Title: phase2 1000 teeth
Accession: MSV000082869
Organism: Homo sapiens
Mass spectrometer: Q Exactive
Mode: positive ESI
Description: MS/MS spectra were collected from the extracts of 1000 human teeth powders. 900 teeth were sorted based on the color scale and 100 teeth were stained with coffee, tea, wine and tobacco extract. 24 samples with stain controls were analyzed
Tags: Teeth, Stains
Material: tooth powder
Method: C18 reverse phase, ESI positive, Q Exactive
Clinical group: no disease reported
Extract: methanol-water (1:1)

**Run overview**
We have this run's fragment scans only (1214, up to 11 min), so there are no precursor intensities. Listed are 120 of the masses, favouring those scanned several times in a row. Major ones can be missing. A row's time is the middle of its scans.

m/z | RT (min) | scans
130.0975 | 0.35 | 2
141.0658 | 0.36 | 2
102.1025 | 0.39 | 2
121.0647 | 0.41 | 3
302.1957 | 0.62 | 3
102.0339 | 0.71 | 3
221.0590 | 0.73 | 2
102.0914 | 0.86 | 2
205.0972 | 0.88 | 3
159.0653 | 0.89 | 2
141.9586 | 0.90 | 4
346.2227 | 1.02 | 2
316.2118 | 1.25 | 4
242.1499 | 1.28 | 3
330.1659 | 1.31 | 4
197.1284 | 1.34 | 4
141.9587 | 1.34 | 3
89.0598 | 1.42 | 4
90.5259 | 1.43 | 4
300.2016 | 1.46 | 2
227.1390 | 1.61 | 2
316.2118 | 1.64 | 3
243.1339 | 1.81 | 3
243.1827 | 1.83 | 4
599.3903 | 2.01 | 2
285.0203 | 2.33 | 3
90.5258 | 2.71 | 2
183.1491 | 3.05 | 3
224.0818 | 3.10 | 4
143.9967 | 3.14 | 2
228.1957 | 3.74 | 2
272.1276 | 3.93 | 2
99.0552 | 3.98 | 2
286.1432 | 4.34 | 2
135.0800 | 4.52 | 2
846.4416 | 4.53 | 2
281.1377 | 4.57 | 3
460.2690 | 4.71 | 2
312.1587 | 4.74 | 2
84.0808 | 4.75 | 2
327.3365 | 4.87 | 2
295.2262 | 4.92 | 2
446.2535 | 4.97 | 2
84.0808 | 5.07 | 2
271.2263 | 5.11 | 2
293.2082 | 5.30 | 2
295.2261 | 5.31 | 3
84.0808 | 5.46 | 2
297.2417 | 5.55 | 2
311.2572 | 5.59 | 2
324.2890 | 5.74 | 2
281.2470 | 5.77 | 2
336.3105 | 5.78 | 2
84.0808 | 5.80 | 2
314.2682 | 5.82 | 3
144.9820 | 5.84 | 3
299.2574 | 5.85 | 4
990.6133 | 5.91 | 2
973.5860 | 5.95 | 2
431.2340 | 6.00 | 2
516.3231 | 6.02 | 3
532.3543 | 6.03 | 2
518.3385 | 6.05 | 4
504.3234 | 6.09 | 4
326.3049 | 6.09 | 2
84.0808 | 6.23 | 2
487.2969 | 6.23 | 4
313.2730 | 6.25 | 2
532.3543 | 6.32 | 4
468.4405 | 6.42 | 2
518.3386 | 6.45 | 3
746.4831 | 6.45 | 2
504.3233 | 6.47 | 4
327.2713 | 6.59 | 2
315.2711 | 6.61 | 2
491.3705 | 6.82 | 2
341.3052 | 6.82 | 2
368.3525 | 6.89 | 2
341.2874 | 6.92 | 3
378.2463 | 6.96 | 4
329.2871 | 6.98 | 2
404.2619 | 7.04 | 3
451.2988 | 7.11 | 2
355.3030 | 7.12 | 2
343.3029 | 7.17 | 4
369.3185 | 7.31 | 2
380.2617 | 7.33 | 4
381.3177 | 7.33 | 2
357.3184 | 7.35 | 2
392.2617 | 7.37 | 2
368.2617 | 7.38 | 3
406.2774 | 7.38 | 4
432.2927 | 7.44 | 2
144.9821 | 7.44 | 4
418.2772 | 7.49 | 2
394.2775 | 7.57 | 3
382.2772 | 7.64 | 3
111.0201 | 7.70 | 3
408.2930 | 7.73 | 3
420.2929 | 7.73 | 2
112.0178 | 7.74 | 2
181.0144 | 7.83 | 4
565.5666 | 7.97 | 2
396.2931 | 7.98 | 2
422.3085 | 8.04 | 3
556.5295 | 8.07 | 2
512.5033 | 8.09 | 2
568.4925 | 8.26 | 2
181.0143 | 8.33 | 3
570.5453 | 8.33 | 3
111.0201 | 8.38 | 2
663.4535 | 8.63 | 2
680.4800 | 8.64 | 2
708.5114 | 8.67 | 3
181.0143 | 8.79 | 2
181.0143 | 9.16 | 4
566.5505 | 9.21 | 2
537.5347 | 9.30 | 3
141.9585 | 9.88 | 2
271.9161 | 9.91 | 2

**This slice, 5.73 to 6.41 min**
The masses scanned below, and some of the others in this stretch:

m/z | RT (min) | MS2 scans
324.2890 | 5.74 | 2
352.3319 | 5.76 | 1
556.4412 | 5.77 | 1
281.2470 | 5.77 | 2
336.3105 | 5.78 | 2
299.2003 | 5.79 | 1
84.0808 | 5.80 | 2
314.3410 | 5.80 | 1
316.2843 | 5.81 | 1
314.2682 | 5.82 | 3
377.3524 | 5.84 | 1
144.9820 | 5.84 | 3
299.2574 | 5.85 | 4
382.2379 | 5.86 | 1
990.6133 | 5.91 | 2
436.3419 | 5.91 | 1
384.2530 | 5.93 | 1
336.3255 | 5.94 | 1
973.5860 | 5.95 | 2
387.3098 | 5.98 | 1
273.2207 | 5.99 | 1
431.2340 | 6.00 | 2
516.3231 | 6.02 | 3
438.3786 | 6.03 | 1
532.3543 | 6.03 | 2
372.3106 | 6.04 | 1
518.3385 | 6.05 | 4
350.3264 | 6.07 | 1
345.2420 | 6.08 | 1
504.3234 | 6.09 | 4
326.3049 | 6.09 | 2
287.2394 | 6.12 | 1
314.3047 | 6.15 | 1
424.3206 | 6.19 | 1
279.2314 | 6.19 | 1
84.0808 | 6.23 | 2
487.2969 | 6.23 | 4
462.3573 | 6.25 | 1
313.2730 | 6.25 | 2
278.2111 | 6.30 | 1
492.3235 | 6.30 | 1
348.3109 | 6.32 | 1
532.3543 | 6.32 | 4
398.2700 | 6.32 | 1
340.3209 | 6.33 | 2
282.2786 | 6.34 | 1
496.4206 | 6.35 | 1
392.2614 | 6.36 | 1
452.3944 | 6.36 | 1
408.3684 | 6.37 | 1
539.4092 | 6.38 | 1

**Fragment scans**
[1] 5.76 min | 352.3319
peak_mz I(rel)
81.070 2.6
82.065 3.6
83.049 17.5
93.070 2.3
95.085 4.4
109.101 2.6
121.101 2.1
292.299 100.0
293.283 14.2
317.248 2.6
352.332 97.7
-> Composition C21H42N3O+; not identified further. Confidence 0.93.
Fragment ions:
- m/z 352.332 C21H42N3O+ (precursor)
- m/z 293.283 C20H37O+
- m/z 292.299 C20H38N+
- m/z 95.085 C7H11+
- m/z 83.049 C5H7O+

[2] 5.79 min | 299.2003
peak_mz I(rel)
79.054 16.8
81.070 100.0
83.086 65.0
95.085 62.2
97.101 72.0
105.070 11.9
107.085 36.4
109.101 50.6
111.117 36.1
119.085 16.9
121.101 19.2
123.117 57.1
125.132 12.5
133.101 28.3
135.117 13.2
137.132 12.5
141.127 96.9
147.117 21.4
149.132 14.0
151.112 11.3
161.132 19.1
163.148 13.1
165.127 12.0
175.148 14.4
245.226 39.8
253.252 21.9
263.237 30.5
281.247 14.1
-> Best ion formula, uncertain: C20H27O2+. Confidence 0.70.
Fragment ions:
- m/z 175.148 C13H19+
- m/z 165.127 C11H17O+
- m/z 163.148 C12H19+
- m/z 161.132 C12H17+
- m/z 151.112 C10H15O+
- m/z 149.132 C11H17+
- m/z 147.117 C11H15+
- m/z 141.127 C9H17O+
- m/z 137.132 C10H17+
- m/z 135.117 C10H15+
- m/z 133.101 C10H13+
- m/z 125.132 C9H17+
- m/z 123.117 C9H15+
- m/z 121.101 C9H13+
- m/z 119.085 C9H11+
- m/z 111.117 C8H15+
- m/z 109.101 C8H13+
- m/z 107.085 C8H11+
- m/z 105.070 C8H9+
- m/z 97.101 C7H13+
- m/z 95.085 C7H11+
- m/z 83.086 C6H11+
- m/z 81.070 C6H9+
- m/z 79.054 C6H7+

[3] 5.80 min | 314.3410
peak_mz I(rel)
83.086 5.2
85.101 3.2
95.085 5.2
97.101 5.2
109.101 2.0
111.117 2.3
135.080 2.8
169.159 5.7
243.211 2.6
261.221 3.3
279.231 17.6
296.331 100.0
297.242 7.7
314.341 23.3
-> Probably SPB 20:0;O, C20H43NO, as [M+H]+. Confidence 0.71.
Fragment ions:
- m/z 314.341 C20H44NO+ (precursor)
- m/z 296.331 C20H42N+
- m/z 169.159 C11H21O+
- m/z 97.101 C7H13+
- m/z 95.085 C7H11+
- m/z 83.086 C6H11+

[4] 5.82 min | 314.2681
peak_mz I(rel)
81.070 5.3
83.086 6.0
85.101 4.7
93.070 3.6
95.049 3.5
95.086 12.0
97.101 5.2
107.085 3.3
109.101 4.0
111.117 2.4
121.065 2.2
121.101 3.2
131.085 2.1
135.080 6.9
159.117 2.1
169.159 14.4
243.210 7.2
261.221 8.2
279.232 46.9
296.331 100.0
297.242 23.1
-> Likely formula C18H32O3 ([M+NH4]+, ion C18H36NO3+).

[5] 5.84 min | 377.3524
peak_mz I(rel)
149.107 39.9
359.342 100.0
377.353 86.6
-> Likely formula C24H44N2O ([M+H]+, ion C24H45N2O+). Confidence 0.92.
Fragment ions:
- m/z 377.353 C24H45N2O+ (precursor)
- m/z 359.342 C24H43N2+
- m/z 149.107 C9H13N2+

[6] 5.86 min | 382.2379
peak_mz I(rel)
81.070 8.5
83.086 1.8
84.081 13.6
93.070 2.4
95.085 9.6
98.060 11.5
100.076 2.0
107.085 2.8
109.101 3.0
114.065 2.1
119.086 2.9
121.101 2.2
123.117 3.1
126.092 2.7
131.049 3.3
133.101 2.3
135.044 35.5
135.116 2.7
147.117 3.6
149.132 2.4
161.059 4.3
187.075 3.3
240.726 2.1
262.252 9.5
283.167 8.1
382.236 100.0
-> [M+H]+ of C24H31NO3; a weak lead is O=C(C=CC=CCCCCCCC=Cc1ccc2c(c1)OCO2)N1CCCC1 or something close to it. Confidence 0.51. Class: Benzodioxoles.
Ranked candidates for C24H31NO3 [M+H]+:
- O=C(C=CC=CCCCCCCC=Cc1ccc2c(c1)OCO2)N1CCCC1, p=0.18
- CC(C)CNC(=O)C=CC=CC=CCCCCC=Cc1ccc2c(c1)OCO2 (in silico), p=0.04
- none of these, p=0.78
Fragment ions:
- m/z 382.236 C24H32NO3+ (precursor)
- m/z 187.075 C12H11O2+
- m/z 161.059 C10H9O2+
- m/z 149.132 C11H17+
- m/z 147.117 C11H15+
- m/z 135.116 C10H15+
- m/z 135.044 C8H7O2+
- m/z 133.101 C10H13+
- m/z 131.049 C9H7O+
- m/z 126.092 C7H12NO+
- m/z 123.117 C9H15+
- m/z 121.101 C9H13+
- m/z 119.086 C9H11+
- m/z 109.101 C8H13+
- m/z 107.085 C8H11+
- m/z 100.076 C5H10NO+
- m/z 98.060 C5H8NO+
- m/z 95.085 C7H11+
- m/z 93.070 C7H9+
- m/z 84.081 C5H10N+
- m/z 83.086 C6H11+
- m/z 81.070 C6H9+

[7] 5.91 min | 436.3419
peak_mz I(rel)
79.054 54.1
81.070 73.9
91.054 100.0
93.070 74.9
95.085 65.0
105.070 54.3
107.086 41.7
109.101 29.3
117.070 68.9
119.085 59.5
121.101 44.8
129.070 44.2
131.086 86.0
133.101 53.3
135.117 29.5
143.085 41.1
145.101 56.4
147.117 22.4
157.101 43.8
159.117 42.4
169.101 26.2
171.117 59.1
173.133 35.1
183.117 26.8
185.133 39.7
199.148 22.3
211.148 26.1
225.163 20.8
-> Composition C26H46NO4+; not identified further. Confidence 0.99.
Fragment ions:
- m/z 225.163 C17H21+
- m/z 211.148 C16H19+
- m/z 199.148 C15H19+
- m/z 185.133 C14H17+
- m/z 183.117 C14H15+
- m/z 173.133 C13H17+
- m/z 171.117 C13H15+
- m/z 169.101 C13H13+
- m/z 159.117 C12H15+
- m/z 157.101 C12H13+
- m/z 147.117 C11H15+
- m/z 145.101 C11H13+
- m/z 143.085 C11H11+
- m/z 135.117 C10H15+
- m/z 133.101 C10H13+
- m/z 131.086 C10H11+
- m/z 129.070 C10H9+
- m/z 121.101 C9H13+
- m/z 119.085 C9H11+
- m/z 117.070 C9H9+
- m/z 109.101 C8H13+
- m/z 107.086 C8H11+
- m/z 105.070 C8H9+
- m/z 95.085 C7H11+
- m/z 93.070 C7H9+
- m/z 91.054 C7H7+
- m/z 81.070 C6H9+
- m/z 79.054 C6H7+

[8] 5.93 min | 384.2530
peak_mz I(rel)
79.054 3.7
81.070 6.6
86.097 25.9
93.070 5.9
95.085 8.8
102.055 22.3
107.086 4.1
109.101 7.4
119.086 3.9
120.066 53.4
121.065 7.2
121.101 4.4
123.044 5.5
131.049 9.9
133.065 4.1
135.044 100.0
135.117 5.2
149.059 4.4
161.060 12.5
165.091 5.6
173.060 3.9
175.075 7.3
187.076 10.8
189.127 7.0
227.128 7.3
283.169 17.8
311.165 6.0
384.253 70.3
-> Level 3: C24H33NO3 | [M+H]+ | guineensine or isomer | CC(C)CNC(=O)C=CC=CCCCCCCC=Cc1ccc2c(c1)OCO2 Chain isomers are possible. Belongs to Organoheterocyclic compounds > Benzodioxoles.
Fragment ions:
- m/z 384.253 C24H34NO3+ (precursor)
- m/z 311.165 C20H23O3+
- m/z 283.169 C19H23O2+
- m/z 187.076 C12H11O2+
- m/z 175.075 C11H11O2+
- m/z 173.060 C11H9O2+
- m/z 161.060 C10H9O2+
- m/z 149.059 C9H9O2+
- m/z 135.044 C8H7O2+
- m/z 131.049 C9H7O+
- m/z 123.044 C7H7O2+
- m/z 109.101 C8H13+
- m/z 95.085 C7H11+
- m/z 86.097 C5H12N+
- m/z 81.070 C6H9+

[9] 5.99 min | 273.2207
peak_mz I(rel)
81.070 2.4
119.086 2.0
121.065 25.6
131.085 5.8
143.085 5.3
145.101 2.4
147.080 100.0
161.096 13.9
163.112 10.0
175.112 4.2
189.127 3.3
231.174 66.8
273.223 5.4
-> Composition C19H29O+; not identified further. Confidence 1.00. Class: Prenol lipids.
Ranked candidates for C19H28O [M+H]+:
- CC(C)c1ccc2c(c1O)CC1C(C)(C)CCCC21C, p=0.09
- COc1c(C(C)C)ccc2c1CCC1CCCCC21C (in silico), p=0.05
- none of these, p=0.86
Fragment ions:
- m/z 273.223 C19H29O+ (precursor)
- m/z 231.174 C16H23O+
- m/z 175.112 C12H15O+
- m/z 163.112 C11H15O+
- m/z 161.096 C11H13O+
- m/z 147.080 C10H11O+
- m/z 143.085 C11H11+
- m/z 131.085 C10H11+
- m/z 121.065 C8H9O+

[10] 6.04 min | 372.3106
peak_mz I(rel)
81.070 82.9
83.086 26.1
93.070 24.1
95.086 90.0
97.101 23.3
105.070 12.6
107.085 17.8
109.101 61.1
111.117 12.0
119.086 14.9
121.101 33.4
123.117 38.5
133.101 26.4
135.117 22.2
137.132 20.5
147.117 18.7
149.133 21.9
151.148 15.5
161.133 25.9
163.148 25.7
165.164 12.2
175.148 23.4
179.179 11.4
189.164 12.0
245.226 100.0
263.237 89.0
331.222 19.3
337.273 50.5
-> [M+NH4]+ of MG 18:2, C21H38O4; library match, given at the level the spectrum supports. The chain is known only by its carbons and double bonds. Compound class: monoacylglycerol.
Fragment ions:
- m/z 337.273 C21H37O3+
- m/z 263.237 C18H31O+
- m/z 245.226 C18H29+
- m/z 189.164 C14H21+
- m/z 179.179 C13H23+
- m/z 175.148 C13H19+
- m/z 165.164 C12H21+
- m/z 163.148 C12H19+
- m/z 161.133 C12H17+
- m/z 151.148 C11H19+
- m/z 149.133 C11H17+
- m/z 147.117 C11H15+
- m/z 137.132 C10H17+
- m/z 135.117 C10H15+
- m/z 133.101 C10H13+
- m/z 123.117 C9H15+
- m/z 121.101 C9H13+
- m/z 119.086 C9H11+
- m/z 111.117 C8H15+
- m/z 109.101 C8H13+
- m/z 107.085 C8H11+
- m/z 105.070 C8H9+
- m/z 97.101 C7H13+
- m/z 95.086 C7H11+
- m/z 93.070 C7H9+
- m/z 83.086 C6H11+
- m/z 81.070 C6H9+

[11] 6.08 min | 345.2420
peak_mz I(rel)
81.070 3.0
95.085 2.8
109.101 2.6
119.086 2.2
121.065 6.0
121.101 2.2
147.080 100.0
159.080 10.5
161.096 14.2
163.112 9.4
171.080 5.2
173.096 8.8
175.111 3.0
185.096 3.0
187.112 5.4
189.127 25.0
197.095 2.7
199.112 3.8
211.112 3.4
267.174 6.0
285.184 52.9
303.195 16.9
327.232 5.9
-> Likely formula C22H32O3 ([M+H]+, ion C22H33O3+). Confidence 0.78.
Fragment ions:
- m/z 327.232 C22H31O2+
- m/z 303.195 C19H27O3+
- m/z 285.184 C19H25O2+
- m/z 267.174 C19H23O+
- m/z 189.127 C13H17O+
- m/z 187.112 C13H15O+
- m/z 173.096 C12H13O+
- m/z 171.080 C12H11O+
- m/z 163.112 C11H15O+
- m/z 161.096 C11H13O+
- m/z 159.080 C11H11O+
- m/z 147.080 C10H11O+
- m/z 121.065 C8H9O+

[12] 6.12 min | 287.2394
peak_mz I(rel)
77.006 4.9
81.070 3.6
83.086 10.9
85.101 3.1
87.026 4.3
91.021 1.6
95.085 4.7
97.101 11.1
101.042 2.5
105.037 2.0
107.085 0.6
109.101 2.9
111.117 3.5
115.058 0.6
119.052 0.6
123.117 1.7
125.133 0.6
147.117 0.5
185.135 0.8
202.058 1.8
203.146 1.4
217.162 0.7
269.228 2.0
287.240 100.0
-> Likely formula C17H34OS ([M+H]+, ion C17H35OS+). Confidence 0.93.
Fragment ions:
- m/z 287.240 C17H35OS+ (precursor)
- m/z 217.162 C12H25OS+
- m/z 203.146 C11H23OS+
- m/z 185.135 C11H21S+
- m/z 125.133 C9H17+
- m/z 123.117 C9H15+
- m/z 119.052 C5H11OS+
- m/z 115.058 C6H11S+
- m/z 111.117 C8H15+
- m/z 109.101 C8H13+
- m/z 107.085 C8H11+
- m/z 105.037 C4H9OS+
- m/z 101.042 C5H9S+
- m/z 97.101 C7H13+
- m/z 95.085 C7H11+
- m/z 91.021 C3H7OS+
- m/z 87.026 C4H7S+
- m/z 85.101 C6H13+
- m/z 83.086 C6H11+
- m/z 81.070 C6H9+
- m/z 77.006 C2H5OS+

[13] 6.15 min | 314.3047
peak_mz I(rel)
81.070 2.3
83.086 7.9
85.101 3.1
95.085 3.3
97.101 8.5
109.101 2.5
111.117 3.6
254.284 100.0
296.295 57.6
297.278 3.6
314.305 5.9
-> Likely formula C19H39NO2 ([M+H]+, ion C19H40NO2+). Confidence 0.95. Class: Carboxylic acids and derivatives.
Ranked candidates for C19H39NO2 [M+H]+:
- CCCCCCCCCCCCCCC(O)C(C)NC(C)=O (in silico), p=0.10
- none of these, p=0.90
Fragment ions:
- m/z 314.305 C19H40NO2+ (precursor)
- m/z 296.295 C19H38NO+
- m/z 254.284 C17H36N+
- m/z 97.101 C7H13+
- m/z 83.086 C6H11+

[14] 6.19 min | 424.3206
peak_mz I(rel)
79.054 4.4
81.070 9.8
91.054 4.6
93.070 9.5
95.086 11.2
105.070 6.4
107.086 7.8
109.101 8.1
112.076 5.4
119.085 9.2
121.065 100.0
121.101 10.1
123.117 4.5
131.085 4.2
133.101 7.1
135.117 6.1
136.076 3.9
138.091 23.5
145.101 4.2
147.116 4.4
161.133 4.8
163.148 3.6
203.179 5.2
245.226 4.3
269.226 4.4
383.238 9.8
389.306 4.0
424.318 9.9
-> Composition C28H42NO2+; not identified further. Confidence 1.00. Class: Phenols.
Fragment ions:
- m/z 424.318 C28H42NO2+ (precursor)
- m/z 269.226 C20H29+
- m/z 245.226 C18H29+
- m/z 203.179 C15H23+
- m/z 161.133 C12H17+
- m/z 147.116 C11H15+
- m/z 145.101 C11H13+
- m/z 138.091 C8H12NO+
- m/z 135.117 C10H15+
- m/z 133.101 C10H13+
- m/z 131.085 C10H11+
- m/z 123.117 C9H15+
- m/z 121.101 C9H13+
- m/z 121.065 C8H9O+
- m/z 119.085 C9H11+
- m/z 112.076 C6H10NO+
- m/z 109.101 C8H13+
- m/z 107.086 C8H11+
- m/z 105.070 C8H9+
- m/z 95.086 C7H11+
- m/z 93.070 C7H9+
- m/z 91.054 C7H7+
- m/z 81.070 C6H9+
- m/z 79.054 C6H7+

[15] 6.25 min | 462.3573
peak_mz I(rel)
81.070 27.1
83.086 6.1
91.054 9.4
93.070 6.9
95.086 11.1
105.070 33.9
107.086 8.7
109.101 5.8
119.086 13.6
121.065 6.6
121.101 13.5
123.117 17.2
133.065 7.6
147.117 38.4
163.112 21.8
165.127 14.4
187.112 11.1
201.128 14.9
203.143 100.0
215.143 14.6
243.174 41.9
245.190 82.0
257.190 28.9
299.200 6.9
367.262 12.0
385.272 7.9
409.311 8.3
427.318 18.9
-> Best ion formula, uncertain: C28H48NO4+. Confidence 0.80.
Fragment ions:
- m/z 409.311 C28H41O2+
- m/z 367.262 C25H35O2+
- m/z 257.190 C18H25O+
- m/z 245.190 C17H25O+
- m/z 243.174 C17H23O+
- m/z 215.143 C15H19O+
- m/z 203.143 C14H19O+
- m/z 201.128 C14H17O+
- m/z 187.112 C13H15O+
- m/z 165.127 C11H17O+
- m/z 163.112 C11H15O+
- m/z 147.117 C11H15+
- m/z 133.065 C9H9O+
- m/z 123.117 C9H15+
- m/z 121.101 C9H13+
- m/z 121.065 C8H9O+
- m/z 119.086 C9H11+
- m/z 109.101 C8H13+
- m/z 107.086 C8H11+
- m/z 105.070 C8H9+
- m/z 95.086 C7H11+
- m/z 93.070 C7H9+
- m/z 91.054 C7H7+
- m/z 83.086 C6H11+
- m/z 81.070 C6H9+

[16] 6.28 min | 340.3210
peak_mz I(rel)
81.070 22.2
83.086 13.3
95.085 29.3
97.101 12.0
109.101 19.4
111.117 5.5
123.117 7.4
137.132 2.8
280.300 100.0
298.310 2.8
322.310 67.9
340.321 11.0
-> Likely formula C21H41NO2 ([M+H]+, ion C21H42NO2+). Confidence 0.91.
Ranked candidates for C21H41NO2 [M+H]+:
- N-[(E,2S,3R)-3-hydroxynonadec-5-en-2-yl]acetamide, CCCCCCCCCCCCCC=CCC(O)C(C)NC(C)=O, p=0.18
- none of these, p=0.82
Fragment ions:
- m/z 340.321 C21H42NO2+ (precursor)
- m/z 322.310 C21H40NO+
- m/z 280.300 C19H38N+
- m/z 123.117 C9H15+
- m/z 111.117 C8H15+
- m/z 109.101 C8H13+
- m/z 97.101 C7H13+
- m/z 95.085 C7H11+
- m/z 83.086 C6H11+
- m/z 81.070 C6H9+

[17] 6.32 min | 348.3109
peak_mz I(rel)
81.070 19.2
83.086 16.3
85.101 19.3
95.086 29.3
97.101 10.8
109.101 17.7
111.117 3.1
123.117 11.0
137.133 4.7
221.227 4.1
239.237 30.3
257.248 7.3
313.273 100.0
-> [M+NH4]+ of MG 16:0, C19H38O4; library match, given at the level the spectrum supports. Compound class: monoacylglycerol.
Fragment ions:
- m/z 313.273 C19H37O3+
- m/z 257.248 C16H33O2+
- m/z 239.237 C16H31O+
- m/z 221.227 C16H29+
- m/z 137.133 C10H17+
- m/z 123.117 C9H15+
- m/z 109.101 C8H13+
- m/z 97.101 C7H13+
- m/z 95.086 C7H11+
- m/z 85.101 C6H13+
- m/z 83.086 C6H11+
- m/z 81.070 C6H9+

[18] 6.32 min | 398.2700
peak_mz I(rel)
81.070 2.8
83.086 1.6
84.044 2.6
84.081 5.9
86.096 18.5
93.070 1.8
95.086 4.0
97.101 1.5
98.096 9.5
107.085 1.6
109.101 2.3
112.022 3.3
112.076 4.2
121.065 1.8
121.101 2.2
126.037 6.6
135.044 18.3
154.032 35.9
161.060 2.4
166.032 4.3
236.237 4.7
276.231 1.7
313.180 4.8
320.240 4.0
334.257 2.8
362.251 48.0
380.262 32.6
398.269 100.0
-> Best ion formula, uncertain: C25H36NO3+. A better scan would help confirm this.

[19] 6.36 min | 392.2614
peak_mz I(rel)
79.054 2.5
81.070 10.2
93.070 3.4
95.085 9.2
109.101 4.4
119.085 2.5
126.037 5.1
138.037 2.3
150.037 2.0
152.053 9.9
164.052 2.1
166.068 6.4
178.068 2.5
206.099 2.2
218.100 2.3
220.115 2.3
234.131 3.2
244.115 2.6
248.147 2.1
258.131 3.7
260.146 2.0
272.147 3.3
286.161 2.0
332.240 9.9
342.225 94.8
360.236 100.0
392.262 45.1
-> Best ion formula, uncertain: C23H38NO2S+. Confidence 0.51.
Fragment ions:
- m/z 392.262 C23H38NO2S+ (precursor)
- m/z 360.236 C22H34NOS+
- m/z 342.225 C22H32NS+
- m/z 332.240 C21H34NS+
- m/z 166.068 C9H12NS+
- m/z 152.053 C8H10NS+
- m/z 126.037 C6H8NS+
- m/z 109.101 C8H13+
- m/z 95.085 C7H11+
- m/z 81.070 C6H9+

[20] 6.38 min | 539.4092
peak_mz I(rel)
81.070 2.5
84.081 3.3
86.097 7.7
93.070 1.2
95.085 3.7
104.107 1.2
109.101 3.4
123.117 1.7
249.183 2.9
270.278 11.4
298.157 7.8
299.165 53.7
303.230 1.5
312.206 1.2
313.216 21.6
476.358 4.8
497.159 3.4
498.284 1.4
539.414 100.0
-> Low-mass fragments fit 109.101 C8H13+, 95.085 C7H11+, 86.097 C5H12N+, 84.081 C5H10N+.

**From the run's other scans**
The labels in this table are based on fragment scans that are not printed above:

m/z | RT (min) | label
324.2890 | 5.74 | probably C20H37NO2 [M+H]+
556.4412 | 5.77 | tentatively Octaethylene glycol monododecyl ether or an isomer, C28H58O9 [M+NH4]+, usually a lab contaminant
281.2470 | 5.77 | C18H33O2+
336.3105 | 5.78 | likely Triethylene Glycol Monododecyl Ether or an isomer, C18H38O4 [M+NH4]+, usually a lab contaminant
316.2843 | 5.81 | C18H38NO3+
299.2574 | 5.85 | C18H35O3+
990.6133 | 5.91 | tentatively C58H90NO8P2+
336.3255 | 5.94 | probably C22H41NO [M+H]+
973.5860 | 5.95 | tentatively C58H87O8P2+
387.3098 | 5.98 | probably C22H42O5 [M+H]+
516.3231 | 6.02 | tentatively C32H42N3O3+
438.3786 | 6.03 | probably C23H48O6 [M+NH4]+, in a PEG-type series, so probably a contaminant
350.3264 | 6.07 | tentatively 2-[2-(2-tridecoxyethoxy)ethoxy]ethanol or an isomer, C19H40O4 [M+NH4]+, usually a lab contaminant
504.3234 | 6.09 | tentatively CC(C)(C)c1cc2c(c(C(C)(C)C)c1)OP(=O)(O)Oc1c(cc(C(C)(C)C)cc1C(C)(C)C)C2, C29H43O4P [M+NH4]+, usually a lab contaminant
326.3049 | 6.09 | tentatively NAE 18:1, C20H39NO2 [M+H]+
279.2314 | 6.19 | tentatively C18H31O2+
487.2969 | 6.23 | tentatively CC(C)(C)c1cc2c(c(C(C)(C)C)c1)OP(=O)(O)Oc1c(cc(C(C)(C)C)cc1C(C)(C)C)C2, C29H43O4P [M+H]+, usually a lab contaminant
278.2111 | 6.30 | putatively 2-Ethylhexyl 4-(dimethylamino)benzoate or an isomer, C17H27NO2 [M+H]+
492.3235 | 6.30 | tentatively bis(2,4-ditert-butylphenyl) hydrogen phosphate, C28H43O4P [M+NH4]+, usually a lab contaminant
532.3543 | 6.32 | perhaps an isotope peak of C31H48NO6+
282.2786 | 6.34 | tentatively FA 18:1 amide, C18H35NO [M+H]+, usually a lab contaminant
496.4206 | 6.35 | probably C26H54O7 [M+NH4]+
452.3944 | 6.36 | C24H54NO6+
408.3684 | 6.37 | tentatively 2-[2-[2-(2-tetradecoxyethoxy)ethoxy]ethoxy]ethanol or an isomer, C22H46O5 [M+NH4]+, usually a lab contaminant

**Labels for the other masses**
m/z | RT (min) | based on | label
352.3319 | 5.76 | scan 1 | C21H42N3O+
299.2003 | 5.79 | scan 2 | tentatively C20H27O2+
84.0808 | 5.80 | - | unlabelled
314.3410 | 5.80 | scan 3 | likely SPB 20:0;O, C20H43NO [M+H]+
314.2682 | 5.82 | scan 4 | probably C18H32O3 [M+NH4]+
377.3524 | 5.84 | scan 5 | probably C24H44N2O [M+H]+
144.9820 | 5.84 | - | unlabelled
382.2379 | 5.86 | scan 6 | tentatively O=C(C=CC=CCCCCCCC=Cc1ccc2c(c1)OCO2)N1CCCC1 or an isomer, C24H31NO3 [M+H]+
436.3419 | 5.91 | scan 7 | C26H46NO4+
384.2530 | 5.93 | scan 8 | tentatively guineensine or an isomer, C24H33NO3 [M+H]+
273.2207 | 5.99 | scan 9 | C19H29O+
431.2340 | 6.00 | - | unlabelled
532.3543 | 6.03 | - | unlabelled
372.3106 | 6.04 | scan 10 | putatively MG 18:2, C21H38O4 [M+NH4]+
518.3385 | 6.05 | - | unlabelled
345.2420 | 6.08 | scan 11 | probably C22H32O3 [M+H]+
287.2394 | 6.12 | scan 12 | probably C17H34OS [M+H]+
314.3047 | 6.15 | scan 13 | probably C19H39NO2 [M+H]+
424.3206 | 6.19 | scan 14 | C28H42NO2+
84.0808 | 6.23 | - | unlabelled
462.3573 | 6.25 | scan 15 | tentatively C28H48NO4+
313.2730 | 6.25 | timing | probably [M+H-H2O]+ of the molecule that gives 348.3109 (putatively MG 16:0)
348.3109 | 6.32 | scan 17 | putatively MG 16:0, C19H38O4 [M+NH4]+
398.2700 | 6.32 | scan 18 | tentatively C25H36NO3+
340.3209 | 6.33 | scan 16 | probably C21H41NO2 [M+H]+
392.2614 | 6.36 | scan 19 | tentatively C23H38NO2S+
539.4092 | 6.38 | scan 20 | unlabelled

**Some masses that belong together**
- At 6.32 min, 2 masses probably come from one molecule, putatively MG 16:0 (C19H38O4): 348.3109 [M+NH4]+ and 313.2730 [M+H-H2O]+.